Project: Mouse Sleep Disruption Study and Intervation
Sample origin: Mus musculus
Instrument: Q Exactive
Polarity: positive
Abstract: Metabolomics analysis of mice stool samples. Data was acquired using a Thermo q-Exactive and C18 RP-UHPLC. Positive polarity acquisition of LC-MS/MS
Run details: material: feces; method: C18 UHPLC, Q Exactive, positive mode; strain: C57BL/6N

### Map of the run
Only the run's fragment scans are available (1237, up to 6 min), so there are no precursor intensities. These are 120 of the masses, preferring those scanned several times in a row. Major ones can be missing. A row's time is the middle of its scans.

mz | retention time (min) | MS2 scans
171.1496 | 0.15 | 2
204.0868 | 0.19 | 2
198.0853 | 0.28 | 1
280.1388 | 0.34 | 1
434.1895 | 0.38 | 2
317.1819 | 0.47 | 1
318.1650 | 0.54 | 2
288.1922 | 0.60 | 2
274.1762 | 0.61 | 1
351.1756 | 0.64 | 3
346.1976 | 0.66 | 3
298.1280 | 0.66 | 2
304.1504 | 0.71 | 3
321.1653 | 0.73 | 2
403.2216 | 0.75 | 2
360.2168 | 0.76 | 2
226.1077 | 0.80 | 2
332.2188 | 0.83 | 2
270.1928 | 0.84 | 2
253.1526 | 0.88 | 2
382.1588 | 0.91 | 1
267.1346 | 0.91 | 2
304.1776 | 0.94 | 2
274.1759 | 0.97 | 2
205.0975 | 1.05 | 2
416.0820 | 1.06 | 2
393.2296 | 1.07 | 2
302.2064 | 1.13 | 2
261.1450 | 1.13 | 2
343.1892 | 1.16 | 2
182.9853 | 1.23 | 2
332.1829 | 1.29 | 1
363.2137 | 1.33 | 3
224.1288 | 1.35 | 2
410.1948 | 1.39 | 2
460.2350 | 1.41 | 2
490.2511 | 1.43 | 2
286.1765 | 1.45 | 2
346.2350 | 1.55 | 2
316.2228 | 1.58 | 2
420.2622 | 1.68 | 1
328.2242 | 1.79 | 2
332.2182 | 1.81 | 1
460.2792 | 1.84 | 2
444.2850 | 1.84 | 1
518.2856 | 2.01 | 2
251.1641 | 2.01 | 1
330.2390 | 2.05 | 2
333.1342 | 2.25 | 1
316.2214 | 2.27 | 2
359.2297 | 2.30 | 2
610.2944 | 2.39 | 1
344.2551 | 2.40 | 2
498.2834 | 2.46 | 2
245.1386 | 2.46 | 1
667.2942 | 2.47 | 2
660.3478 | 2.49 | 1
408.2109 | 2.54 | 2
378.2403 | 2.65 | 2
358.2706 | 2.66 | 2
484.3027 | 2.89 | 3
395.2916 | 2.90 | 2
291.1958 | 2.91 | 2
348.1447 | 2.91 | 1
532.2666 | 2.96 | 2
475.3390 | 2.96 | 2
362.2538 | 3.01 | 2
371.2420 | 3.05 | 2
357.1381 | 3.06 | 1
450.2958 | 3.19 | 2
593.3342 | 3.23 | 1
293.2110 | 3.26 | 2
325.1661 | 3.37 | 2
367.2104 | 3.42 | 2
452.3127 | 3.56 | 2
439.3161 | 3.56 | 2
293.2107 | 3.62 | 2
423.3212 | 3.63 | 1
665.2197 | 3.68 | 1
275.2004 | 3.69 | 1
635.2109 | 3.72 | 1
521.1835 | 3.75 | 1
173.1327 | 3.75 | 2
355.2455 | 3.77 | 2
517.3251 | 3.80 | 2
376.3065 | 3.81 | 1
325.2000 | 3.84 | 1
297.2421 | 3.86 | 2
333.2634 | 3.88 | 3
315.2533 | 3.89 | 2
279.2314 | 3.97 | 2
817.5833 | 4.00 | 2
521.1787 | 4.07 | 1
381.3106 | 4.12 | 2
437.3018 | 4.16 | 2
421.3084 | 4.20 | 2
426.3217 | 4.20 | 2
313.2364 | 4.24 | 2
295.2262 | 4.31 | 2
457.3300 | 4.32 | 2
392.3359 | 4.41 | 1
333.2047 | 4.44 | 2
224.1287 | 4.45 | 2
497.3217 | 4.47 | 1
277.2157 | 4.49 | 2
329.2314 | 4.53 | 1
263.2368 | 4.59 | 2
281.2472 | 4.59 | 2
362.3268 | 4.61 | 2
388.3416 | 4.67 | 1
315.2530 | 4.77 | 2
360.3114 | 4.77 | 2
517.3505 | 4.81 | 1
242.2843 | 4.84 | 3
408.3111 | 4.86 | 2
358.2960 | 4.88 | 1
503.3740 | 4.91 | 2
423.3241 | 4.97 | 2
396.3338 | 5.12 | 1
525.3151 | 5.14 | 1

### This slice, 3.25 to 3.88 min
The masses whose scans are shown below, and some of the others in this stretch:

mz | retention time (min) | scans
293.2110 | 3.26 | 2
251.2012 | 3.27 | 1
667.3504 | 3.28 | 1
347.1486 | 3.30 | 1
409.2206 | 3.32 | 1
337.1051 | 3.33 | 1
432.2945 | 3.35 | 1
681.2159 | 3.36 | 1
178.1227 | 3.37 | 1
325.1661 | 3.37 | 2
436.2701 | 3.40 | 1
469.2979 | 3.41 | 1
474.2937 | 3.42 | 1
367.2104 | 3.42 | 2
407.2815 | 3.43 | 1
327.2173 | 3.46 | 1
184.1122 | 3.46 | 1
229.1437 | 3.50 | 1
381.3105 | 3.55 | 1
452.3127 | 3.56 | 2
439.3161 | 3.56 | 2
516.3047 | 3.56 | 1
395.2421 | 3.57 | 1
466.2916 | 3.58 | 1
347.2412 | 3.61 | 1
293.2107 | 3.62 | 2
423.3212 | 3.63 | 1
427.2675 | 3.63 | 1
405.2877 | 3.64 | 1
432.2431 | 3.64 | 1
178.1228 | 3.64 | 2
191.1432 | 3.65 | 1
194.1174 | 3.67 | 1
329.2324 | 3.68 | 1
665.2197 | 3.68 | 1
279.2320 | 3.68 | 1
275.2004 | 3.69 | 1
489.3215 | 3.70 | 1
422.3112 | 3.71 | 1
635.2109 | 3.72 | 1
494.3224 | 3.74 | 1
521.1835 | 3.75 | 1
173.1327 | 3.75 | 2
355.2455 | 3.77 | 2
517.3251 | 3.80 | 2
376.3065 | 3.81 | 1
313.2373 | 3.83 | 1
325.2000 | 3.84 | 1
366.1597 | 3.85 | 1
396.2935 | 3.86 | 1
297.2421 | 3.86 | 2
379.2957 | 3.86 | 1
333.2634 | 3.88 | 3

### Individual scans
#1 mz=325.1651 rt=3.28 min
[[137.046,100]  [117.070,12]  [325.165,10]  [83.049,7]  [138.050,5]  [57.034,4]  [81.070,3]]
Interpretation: Likely formula C18H20N4O2 ([M+H]+, ion C18H21N4O2+).
Peaks:
57.034 = C3H5O+
83.049 = C5H7O+
117.070 = C9H9+
137.046 = C5H5N4O+
325.165 = C18H21N4O2+ (precursor)

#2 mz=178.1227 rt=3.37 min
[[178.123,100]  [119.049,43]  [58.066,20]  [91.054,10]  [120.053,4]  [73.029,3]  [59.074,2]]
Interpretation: Composition C11H16NO+; not identified further.
Structure candidates for C11H16NO [M]+, most likely first:
(3-formylphenyl)methyl-trimethylazanium, C[N+](C)(C)Cc1cccc(C=O)c1 0.18
(2-formylphenyl)methyl-trimethylazanium, C[N+](C)(C)Cc1ccccc1C=O 0.18
trimethyl(phenacyl)azanium, C[N+](C)(C)CC(=O)c1ccccc1 0.16
(4-formylphenyl)methyl-trimethylazanium, C[N+](C)(C)Cc1ccc(C=O)cc1 0.04
other 0.44
Peaks:
58.066 = C3H8N+
91.054 = C7H7+ (C4H9NO lost)
119.049 = C8H7O+ (C3H9N lost)
178.123 = C11H16NO+ (precursor)

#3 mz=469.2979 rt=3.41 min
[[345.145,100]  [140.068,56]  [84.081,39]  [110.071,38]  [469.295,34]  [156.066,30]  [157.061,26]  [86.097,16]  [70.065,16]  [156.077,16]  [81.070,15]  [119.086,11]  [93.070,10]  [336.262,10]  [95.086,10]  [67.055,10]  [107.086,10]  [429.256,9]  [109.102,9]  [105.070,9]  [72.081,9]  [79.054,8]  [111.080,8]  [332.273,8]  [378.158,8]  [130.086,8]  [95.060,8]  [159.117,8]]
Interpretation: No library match. No confident formula. Low-mass fragments fit 159.117 C12H15+, 157.061 C6H9N2O3+, 119.086 C9H11+, 109.102 C8H13+, 107.086 C8H11+, 105.070 C8H9+, 95.086 C7H11+, 95.060 C5H7N2+, 93.070 C7H9+, 86.097 C5H12N+, 84.081 C5H10N+, 81.070 C6H9+, 79.054 C6H7+, 72.081 C4H10N+, 70.065 C4H8N+, 67.055 C5H7+.

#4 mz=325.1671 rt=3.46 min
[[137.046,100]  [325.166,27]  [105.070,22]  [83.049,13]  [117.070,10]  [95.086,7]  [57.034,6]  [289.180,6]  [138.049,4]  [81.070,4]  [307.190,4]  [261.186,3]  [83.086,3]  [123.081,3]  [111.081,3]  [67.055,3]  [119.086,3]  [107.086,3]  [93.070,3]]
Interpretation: Likely formula C18H20N4O2 ([M+H]+, ion C18H21N4O2+).
Peaks:
57.034 = C3H5O+
81.070 = C6H9+
83.049 = C5H7O+
95.086 = C7H11+
105.070 = C8H9+
117.070 = C9H9+
137.046 = C5H5N4O+
325.166 = C18H21N4O2+ (precursor)

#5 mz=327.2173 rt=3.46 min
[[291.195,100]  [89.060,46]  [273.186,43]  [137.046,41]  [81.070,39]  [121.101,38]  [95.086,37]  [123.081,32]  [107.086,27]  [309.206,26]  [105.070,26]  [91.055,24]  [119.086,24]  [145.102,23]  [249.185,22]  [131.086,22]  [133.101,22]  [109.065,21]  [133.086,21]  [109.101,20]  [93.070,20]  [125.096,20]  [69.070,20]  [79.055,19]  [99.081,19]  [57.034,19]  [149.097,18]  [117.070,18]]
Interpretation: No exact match. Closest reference: FA 18:2;O3 ([M+H-2H2O]+ 293.2111), shifted by +34.0055 (+H2O2). That gives C18H31O5+. The link is tentative.
Peaks:
69.070 = C5H9+
79.055 = C6H7+
81.070 = C6H9+
91.055 = C7H7+
93.070 = C7H9+
95.086 = C7H11+
105.070 = C8H9+
107.086 = C8H11+
109.065 = C7H9O+
109.101 = C8H13+
117.070 = C9H9+
119.086 = C9H11+
121.101 = C9H13+
123.081 = C8H11O+
125.096 = C8H13O+
131.086 = C10H11+
133.101 = C10H13+
145.102 = C11H13+
149.097 = C10H13O+
273.186 = C18H25O2+ (3 H2O lost)
291.195 = C18H27O3+ (2 H2O lost)
309.206 = C18H29O4+ (H2O lost)

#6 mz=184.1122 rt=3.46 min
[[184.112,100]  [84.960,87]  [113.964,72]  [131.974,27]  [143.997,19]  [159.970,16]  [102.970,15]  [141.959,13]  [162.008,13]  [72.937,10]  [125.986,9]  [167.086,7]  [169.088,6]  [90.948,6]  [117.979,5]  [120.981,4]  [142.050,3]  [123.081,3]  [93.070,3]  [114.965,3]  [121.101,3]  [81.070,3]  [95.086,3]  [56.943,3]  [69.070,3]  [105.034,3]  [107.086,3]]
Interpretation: Best ion formula, uncertain: C13H14N+. Some main peaks are unassigned, so the spectrum may be mixed.

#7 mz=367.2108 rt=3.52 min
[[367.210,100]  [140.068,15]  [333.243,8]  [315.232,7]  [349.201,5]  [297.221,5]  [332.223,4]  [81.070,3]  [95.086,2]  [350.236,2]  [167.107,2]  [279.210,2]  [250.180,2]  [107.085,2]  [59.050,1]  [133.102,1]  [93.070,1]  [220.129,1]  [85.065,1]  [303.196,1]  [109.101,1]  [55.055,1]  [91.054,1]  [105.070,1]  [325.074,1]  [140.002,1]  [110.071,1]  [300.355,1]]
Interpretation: Best ion formula, uncertain: C18H32NaO6+. This scan alone may not settle the call.

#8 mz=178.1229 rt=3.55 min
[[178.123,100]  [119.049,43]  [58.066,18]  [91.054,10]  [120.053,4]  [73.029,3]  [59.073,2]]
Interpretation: Composition C11H16NO+; not identified further. Likely class: Benzene and substituted derivatives.
Structure candidates for C11H16NO [M]+, most likely first:
(3-formylphenyl)methyl-trimethylazanium, C[N+](C)(C)Cc1cccc(C=O)c1 0.34
(2-formylphenyl)methyl-trimethylazanium, C[N+](C)(C)Cc1ccccc1C=O 0.27
trimethyl(phenacyl)azanium, C[N+](C)(C)CC(=O)c1ccccc1 0.16
(4-formylphenyl)methyl-trimethylazanium, C[N+](C)(C)Cc1ccc(C=O)cc1 0.04
other 0.19
Peaks:
58.066 = C3H8N+
91.054 = C7H7+ (C4H9NO lost)
119.049 = C8H7O+ (C3H9N lost)
178.123 = C11H16NO+ (precursor)

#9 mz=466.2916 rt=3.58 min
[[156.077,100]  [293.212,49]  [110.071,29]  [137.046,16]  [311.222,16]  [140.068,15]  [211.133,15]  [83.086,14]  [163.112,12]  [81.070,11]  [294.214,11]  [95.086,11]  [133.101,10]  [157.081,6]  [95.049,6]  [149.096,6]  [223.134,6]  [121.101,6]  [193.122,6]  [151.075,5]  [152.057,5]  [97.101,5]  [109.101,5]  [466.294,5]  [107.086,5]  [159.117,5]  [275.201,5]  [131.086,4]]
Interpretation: Best ion formula, uncertain: C24H40N3O6+.
Peaks:
81.070 = C6H9+
83.086 = C6H11+
95.049 = C6H7O+
95.086 = C7H11+
97.101 = C7H13+
107.086 = C8H11+
109.101 = C8H13+
110.071 = C5H8N3+
121.101 = C9H13+
131.086 = C10H11+
133.101 = C10H13+
149.096 = C10H13O+
151.075 = C9H11O2+
156.077 = C6H10N3O2+
159.117 = C12H15+
163.112 = C11H15O+
193.122 = C12H17O2+
211.133 = C12H19O3+
223.134 = C13H19O3+
275.201 = C18H27O2+
293.212 = C18H29O3+
311.222 = C18H31O4+
466.294 = C24H40N3O6+ (precursor)

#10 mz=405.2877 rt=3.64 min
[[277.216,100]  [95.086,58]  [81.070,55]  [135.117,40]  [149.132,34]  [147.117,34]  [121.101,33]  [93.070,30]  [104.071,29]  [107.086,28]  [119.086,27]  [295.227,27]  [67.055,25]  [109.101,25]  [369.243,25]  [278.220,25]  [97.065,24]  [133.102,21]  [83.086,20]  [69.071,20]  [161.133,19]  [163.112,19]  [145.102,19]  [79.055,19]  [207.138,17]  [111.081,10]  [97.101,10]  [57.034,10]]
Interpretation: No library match. No confident formula. Low-mass fragments fit 161.133 C12H17+, 149.132 C11H17+, 147.117 C11H15+, 145.102 C11H13+, 135.117 C10H15+, 133.102 C10H13+, 121.101 C9H13+, 119.086 C9H11+, 109.101 C8H13+, 107.086 C8H11+, 104.071 C4H10NO2+, 97.101 C7H13+, 97.065 C6H9O+, 95.086 C7H11+, 93.070 C7H9+, 83.086 C6H11+, 81.070 C6H9+, 79.055 C6H7+, 69.071 C5H9+, 67.055 C5H7+, 57.034 C3H5O+.

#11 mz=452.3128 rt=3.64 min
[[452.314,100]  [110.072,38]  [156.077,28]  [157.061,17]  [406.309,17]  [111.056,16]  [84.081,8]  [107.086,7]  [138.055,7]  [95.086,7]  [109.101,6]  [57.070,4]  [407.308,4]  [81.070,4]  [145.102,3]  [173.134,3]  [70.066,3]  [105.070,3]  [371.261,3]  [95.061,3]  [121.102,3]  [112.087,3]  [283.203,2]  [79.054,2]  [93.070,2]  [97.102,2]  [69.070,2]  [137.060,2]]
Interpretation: Likely formula C24H41N3O5 ([M+H]+, ion C24H42N3O5+).
Structure candidates for C24H41N3O5 [M+H]+, most likely first:
O=C(O)CCCCCCCCCCCCCCCCC(=O)NC(Cc1cnc[nH]1)C(=O)O (in silico) 0.10
other 0.90
Peaks:
57.070 = C4H9+
69.070 = C5H9+
70.066 = C4H8N+
79.054 = C6H7+
81.070 = C6H9+
84.081 = C5H10N+
93.070 = C7H9+
95.061 = C5H7N2+
95.086 = C7H11+
97.102 = C7H13+
105.070 = C8H9+
107.086 = C8H11+
109.101 = C8H13+
110.072 = C5H8N3+
111.056 = C5H7N2O+
112.087 = C5H10N3+
121.102 = C9H13+
137.060 = C8H9O2+
138.055 = C7H8NO2+
145.102 = C11H13+
156.077 = C6H10N3O2+
157.061 = C6H9N2O3+
173.134 = C13H17+
283.203 = C15H27N2O3+
406.309 = C23H40N3O3+ (CH2O2 lost)
452.314 = C24H42N3O5+ (precursor)

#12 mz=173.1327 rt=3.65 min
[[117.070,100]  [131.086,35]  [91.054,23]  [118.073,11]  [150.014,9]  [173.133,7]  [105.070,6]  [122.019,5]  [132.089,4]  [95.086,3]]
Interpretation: Composition C13H17+; not identified further.
Peaks:
91.054 = C7H7+ (C6H10 lost)
105.070 = C8H9+ (C5H8 lost)
117.070 = C9H9+ (C4H8 lost)
131.086 = C10H11+ (C3H6 lost)
173.133 = C13H17+ (precursor)

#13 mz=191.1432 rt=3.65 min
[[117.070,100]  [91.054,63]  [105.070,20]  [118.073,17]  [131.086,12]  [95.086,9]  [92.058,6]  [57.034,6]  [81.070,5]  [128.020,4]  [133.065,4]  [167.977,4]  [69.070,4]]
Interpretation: Composition C13H19O+; not identified further.
Peaks:
57.034 = C3H5O+
81.070 = C6H9+
91.054 = C7H7+
95.086 = C7H11+ (C6H8O lost)
105.070 = C8H9+ (C5H10O lost)
117.070 = C9H9+ (C4H10O lost)
131.086 = C10H11+ (C3H8O lost)

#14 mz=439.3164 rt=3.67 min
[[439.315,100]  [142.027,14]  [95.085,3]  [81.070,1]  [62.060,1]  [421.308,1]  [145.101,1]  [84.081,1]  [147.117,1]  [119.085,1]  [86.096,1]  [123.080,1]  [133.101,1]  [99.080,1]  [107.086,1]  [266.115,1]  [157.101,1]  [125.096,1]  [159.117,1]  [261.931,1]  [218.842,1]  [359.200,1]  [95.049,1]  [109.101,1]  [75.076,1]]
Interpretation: Best ion formula, uncertain: C24H43N2O5+. Another ion of the same compound would help confirm this.
Peaks:
62.060 = C2H8NO+
81.070 = C6H9+
84.081 = C5H10N+
86.096 = C5H12N+
95.049 = C6H7O+
95.085 = C7H11+
99.080 = C6H11O+
107.086 = C8H11+
109.101 = C8H13+
119.085 = C9H11+
123.080 = C8H11O+
125.096 = C8H13O+
133.101 = C10H13+
142.027 = C6H6O4+•
145.101 = C11H13+
147.117 = C11H15+
157.101 = C12H13+
159.117 = C12H15+
421.308 = C24H41N2O4+ (H2O lost)
439.315 = C24H43N2O5+ (precursor)

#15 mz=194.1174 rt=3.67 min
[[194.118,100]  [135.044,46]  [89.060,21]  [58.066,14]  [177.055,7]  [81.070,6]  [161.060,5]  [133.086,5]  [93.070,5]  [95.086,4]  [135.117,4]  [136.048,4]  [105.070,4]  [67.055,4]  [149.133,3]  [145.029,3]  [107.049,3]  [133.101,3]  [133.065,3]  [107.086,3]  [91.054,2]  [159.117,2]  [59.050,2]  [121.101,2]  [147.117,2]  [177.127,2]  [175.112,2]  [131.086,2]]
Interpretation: Composition C11H16NO2+; not identified further.
Structure candidates for C11H16NO2 [M]+, most likely first:
(4-carboxyphenyl)methyl-trimethylazanium, C[N+](C)(C)Cc1ccc(C(=O)O)cc1 0.15
other 0.85
Peaks:
58.066 = C3H8N+
59.050 = C3H7O+
67.055 = C5H7+
81.070 = C6H9+
91.054 = C7H7+
93.070 = C7H9+
95.086 = C7H11+ (C4H5NO2 lost)
105.070 = C8H9+ (C3H7NO2 lost)
107.049 = C7H7O+ (C4H9NO lost)
107.086 = C8H11+ (C3H5NO2 lost)
121.101 = C9H13+ (C2H3NO2 lost)
131.086 = C10H11+ (CH5NO2 lost)
133.065 = C9H9O+ (C2H7NO lost)
133.101 = C10H13+ (CH3NO2 lost)
135.044 = C8H7O2+ (C3H9N lost)
135.117 = C10H15+ (CHNO2 lost)
194.118 = C11H16NO2+ (precursor)

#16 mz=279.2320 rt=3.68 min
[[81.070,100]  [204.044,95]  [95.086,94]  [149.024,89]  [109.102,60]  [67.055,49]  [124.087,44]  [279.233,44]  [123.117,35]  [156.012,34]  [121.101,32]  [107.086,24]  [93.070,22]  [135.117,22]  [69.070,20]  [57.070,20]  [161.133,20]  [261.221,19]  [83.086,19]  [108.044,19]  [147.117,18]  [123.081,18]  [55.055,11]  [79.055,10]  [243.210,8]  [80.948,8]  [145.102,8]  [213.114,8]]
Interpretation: Composition C18H31O2+; not identified further.
Peaks:
55.055 = C4H7+
57.070 = C4H9+
67.055 = C5H7+
69.070 = C5H9+
79.055 = C6H7+
81.070 = C6H9+
83.086 = C6H11+
93.070 = C7H9+
95.086 = C7H11+
107.086 = C8H11+
109.102 = C8H13+
121.101 = C9H13+
123.081 = C8H11O+
123.117 = C9H15+
135.117 = C10H15+
145.102 = C11H13+
147.117 = C11H15+
161.133 = C12H17+
243.210 = C18H27+ (2 H2O lost)
261.221 = C18H29O+ (H2O lost)
279.233 = C18H31O2+ (precursor)

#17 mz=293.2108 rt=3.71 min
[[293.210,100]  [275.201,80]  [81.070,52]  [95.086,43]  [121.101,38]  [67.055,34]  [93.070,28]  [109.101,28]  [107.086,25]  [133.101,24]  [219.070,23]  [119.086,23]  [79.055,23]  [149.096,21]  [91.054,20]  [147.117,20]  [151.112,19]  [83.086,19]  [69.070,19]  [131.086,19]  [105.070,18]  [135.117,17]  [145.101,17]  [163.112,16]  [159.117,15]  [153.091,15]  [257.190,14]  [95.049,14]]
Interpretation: Composition C18H29O3+; not identified further.
Peaks:
67.055 = C5H7+
69.070 = C5H9+
79.055 = C6H7+
81.070 = C6H9+
83.086 = C6H11+
91.054 = C7H7+
93.070 = C7H9+
95.049 = C6H7O+
95.086 = C7H11+
105.070 = C8H9+
107.086 = C8H11+
109.101 = C8H13+
119.086 = C9H11+
121.101 = C9H13+
131.086 = C10H11+
133.101 = C10H13+
135.117 = C10H15+
145.101 = C11H13+
147.117 = C11H15+
149.096 = C10H13O+
151.112 = C10H15O+
153.091 = C9H13O2+
159.117 = C12H15+
163.112 = C11H15O+
257.190 = C18H25O+ (2 H2O lost)
275.201 = C18H27O2+ (H2O lost)
293.210 = C18H29O3+ (precursor)

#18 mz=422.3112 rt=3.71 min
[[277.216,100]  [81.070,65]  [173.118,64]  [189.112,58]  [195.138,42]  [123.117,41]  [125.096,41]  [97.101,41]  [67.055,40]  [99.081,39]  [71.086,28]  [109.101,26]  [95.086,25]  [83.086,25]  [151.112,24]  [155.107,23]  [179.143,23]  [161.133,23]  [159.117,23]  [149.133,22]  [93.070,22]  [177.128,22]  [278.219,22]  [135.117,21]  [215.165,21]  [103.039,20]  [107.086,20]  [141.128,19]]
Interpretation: Probably MG 18:1;O3, C21H40O7, as [M+NH4]+.
Peaks:
67.055 = C5H7+
71.086 = C5H11+
81.070 = C6H9+
83.086 = C6H11+
93.070 = C7H9+
95.086 = C7H11+
97.101 = C7H13+
99.081 = C6H11O+
103.039 = C4H7O3+
107.086 = C8H11+
109.101 = C8H13+
123.117 = C9H15+
125.096 = C8H13O+
135.117 = C10H15+
141.128 = C9H17O+
149.133 = C11H17+
151.112 = C10H15O+
155.107 = C9H15O2+
159.117 = C12H15+
161.133 = C12H17+
173.118 = C9H17O3+
177.128 = C12H17O+
179.143 = C12H19O+
189.112 = C9H17O4+
195.138 = C12H19O2+
215.165 = C12H23O3+
277.216 = C18H29O2+

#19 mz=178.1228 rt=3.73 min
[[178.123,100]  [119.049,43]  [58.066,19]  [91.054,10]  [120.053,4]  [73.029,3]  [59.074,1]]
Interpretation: Composition C11H16NO+; not identified further.
Structure candidates for C11H16NO [M]+, most likely first:
(3-formylphenyl)methyl-trimethylazanium, C[N+](C)(C)Cc1cccc(C=O)c1 0.34
(2-formylphenyl)methyl-trimethylazanium, C[N+](C)(C)Cc1ccccc1C=O 0.27
trimethyl(phenacyl)azanium, C[N+](C)(C)CC(=O)c1ccccc1 0.16
(4-formylphenyl)methyl-trimethylazanium, C[N+](C)(C)Cc1ccc(C=O)cc1 0.04
other 0.19
Peaks:
58.066 = C3H8N+
91.054 = C7H7+ (C4H9NO lost)
119.049 = C8H7O+ (C3H9N lost)
178.123 = C11H16NO+ (precursor)

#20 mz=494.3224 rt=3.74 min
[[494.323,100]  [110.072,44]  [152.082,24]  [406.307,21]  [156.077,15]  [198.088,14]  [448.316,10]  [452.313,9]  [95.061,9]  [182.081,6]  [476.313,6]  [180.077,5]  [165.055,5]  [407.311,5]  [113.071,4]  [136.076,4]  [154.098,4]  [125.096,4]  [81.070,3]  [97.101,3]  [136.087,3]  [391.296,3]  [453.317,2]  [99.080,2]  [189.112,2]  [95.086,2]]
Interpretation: Likely formula C26H43N3O6 ([M+H]+, ion C26H44N3O6+).
Structure candidates for C26H43N3O6 [M+H]+, most likely first:
CC(=O)N(C(=O)CCCCCCCCCCCCCCCCC(=O)O)C(Cc1cnc[nH]1)C(=O)O (in silico) 0.17
other 0.83
Peaks:
81.070 = C6H9+
95.061 = C5H7N2+
95.086 = C7H11+
97.101 = C7H13+
99.080 = C6H11O+
110.072 = C5H8N3+
113.071 = C5H9N2O+
125.096 = C8H13O+
136.076 = C8H10NO+
136.087 = C7H10N3+
152.082 = C7H10N3O+
154.098 = C7H12N3O+
156.077 = C6H10N3O2+
165.055 = C9H9O3+
180.077 = C8H10N3O2+
182.081 = C9H12NO3+
189.112 = C9H17O4+
198.088 = C8H12N3O3+
391.296 = C23H39N2O3+
406.307 = C23H40N3O3+ (C3H4O3 lost)
448.316 = C25H42N3O4+ (CH2O2 lost)
452.313 = C24H42N3O5+ (C2H2O lost)
476.313 = C26H42N3O5+ (H2O lost)
494.323 = C26H44N3O6+ (precursor)

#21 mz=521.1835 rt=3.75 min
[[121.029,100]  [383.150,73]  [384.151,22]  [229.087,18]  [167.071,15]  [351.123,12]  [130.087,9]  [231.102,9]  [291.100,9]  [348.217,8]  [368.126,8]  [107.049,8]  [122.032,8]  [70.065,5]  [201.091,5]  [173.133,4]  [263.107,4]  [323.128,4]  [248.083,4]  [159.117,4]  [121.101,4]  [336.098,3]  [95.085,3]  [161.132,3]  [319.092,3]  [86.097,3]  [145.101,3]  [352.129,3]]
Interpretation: Composition C29H29O9+; not identified further.
Peaks:
107.049 = C7H7O+
121.029 = C7H5O2+
167.071 = C9H11O3+
173.133 = C13H17+
201.091 = C13H13O2+
229.087 = C14H13O3+
231.102 = C14H15O3+
263.107 = C18H15O2+
323.128 = C20H19O4+
351.123 = C21H19O5+
383.150 = C22H23O6+

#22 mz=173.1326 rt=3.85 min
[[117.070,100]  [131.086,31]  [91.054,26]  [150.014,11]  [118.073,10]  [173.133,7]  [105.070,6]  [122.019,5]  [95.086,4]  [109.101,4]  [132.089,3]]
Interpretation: Composition C13H17+; not identified further.
Peaks:
91.054 = C7H7+ (C6H10 lost)
95.086 = C7H11+ (C6H6 lost)
105.070 = C8H9+ (C5H8 lost)
117.070 = C9H9+ (C4H8 lost)
131.086 = C10H11+ (C3H6 lost)
173.133 = C13H17+ (precursor)

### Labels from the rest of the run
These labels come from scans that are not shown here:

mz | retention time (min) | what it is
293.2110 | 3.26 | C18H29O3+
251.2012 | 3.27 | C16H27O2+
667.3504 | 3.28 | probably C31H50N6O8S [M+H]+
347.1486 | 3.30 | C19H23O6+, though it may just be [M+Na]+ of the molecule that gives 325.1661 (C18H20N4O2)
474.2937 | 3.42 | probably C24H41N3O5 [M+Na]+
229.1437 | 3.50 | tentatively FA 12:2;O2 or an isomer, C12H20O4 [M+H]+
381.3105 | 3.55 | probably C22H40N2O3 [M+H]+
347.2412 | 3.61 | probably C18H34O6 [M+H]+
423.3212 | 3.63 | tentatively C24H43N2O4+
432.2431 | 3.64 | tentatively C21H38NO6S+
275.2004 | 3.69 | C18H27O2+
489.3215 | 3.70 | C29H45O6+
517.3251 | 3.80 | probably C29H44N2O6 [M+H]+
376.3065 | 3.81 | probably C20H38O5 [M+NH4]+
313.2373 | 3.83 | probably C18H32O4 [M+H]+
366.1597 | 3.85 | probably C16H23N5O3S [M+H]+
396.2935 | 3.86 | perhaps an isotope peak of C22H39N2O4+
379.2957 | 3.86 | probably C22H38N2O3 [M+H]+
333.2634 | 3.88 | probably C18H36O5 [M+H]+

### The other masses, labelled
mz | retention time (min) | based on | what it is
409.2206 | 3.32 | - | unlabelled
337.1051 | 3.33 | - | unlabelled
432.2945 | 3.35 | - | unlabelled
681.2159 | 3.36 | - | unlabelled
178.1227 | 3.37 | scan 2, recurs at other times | C11H16NO+ (perhaps background, or a peak's tail)
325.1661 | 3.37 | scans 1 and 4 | probably C18H20N4O2 [M+H]+
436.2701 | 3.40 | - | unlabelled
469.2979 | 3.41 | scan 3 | unlabelled
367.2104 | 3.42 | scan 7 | tentatively C18H32NaO6+
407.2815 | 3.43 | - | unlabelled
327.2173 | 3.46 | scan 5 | C18H31O5+
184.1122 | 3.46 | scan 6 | tentatively C13H14N+ (the spectrum may be mixed)
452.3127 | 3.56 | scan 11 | probably C24H41N3O5 [M+H]+
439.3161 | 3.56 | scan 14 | tentatively C24H43N2O5+
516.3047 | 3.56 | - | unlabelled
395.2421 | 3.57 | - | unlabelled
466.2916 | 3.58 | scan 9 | tentatively C24H40N3O6+
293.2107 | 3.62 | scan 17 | C18H29O3+
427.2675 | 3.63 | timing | probably [M+Na]+ of the molecule that gives 422.3112 (likely MG 18:1;O3)
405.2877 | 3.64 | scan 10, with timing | probably [M+H]+ of the molecule that gives 422.3112 (likely MG 18:1;O3)
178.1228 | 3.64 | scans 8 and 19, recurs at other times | C11H16NO+ (perhaps background, or a peak's tail)
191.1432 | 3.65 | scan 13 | C13H19O+
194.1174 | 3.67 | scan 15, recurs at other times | C11H16NO2+ (perhaps background, or a peak's tail)
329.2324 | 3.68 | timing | probably [M+H-H2O]+ of the molecule that gives 347.2412 (C18H34O6)
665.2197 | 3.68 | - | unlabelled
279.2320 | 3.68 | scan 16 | C18H31O2+
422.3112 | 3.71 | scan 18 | likely MG 18:1;O3, C21H40O7 [M+NH4]+
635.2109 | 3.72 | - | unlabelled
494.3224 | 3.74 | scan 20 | probably C26H43N3O6 [M+H]+
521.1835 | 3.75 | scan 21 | C29H29O9+
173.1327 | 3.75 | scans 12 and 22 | C13H17+
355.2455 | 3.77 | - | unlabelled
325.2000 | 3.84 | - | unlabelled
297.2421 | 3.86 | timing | probably [M+H-2H2O]+ of the molecule that gives 333.2634 (C18H36O5)

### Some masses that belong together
- At 3.61 min, 2 masses probably come from one molecule, C18H34O6: 347.2412 [M+H]+ and 329.2324 [M+H-H2O]+.
- At 3.71 min, 3 masses probably come from one molecule, likely MG 18:1;O3 (C21H40O7): 422.3112 [M+NH4]+, 405.2877 [M+H]+ and 427.2675 [M+Na]+.
- At 3.88 min, 2 masses probably come from one molecule, C18H36O5: 333.2634 [M+H]+ and 297.2421 [M+H-2H2O]+.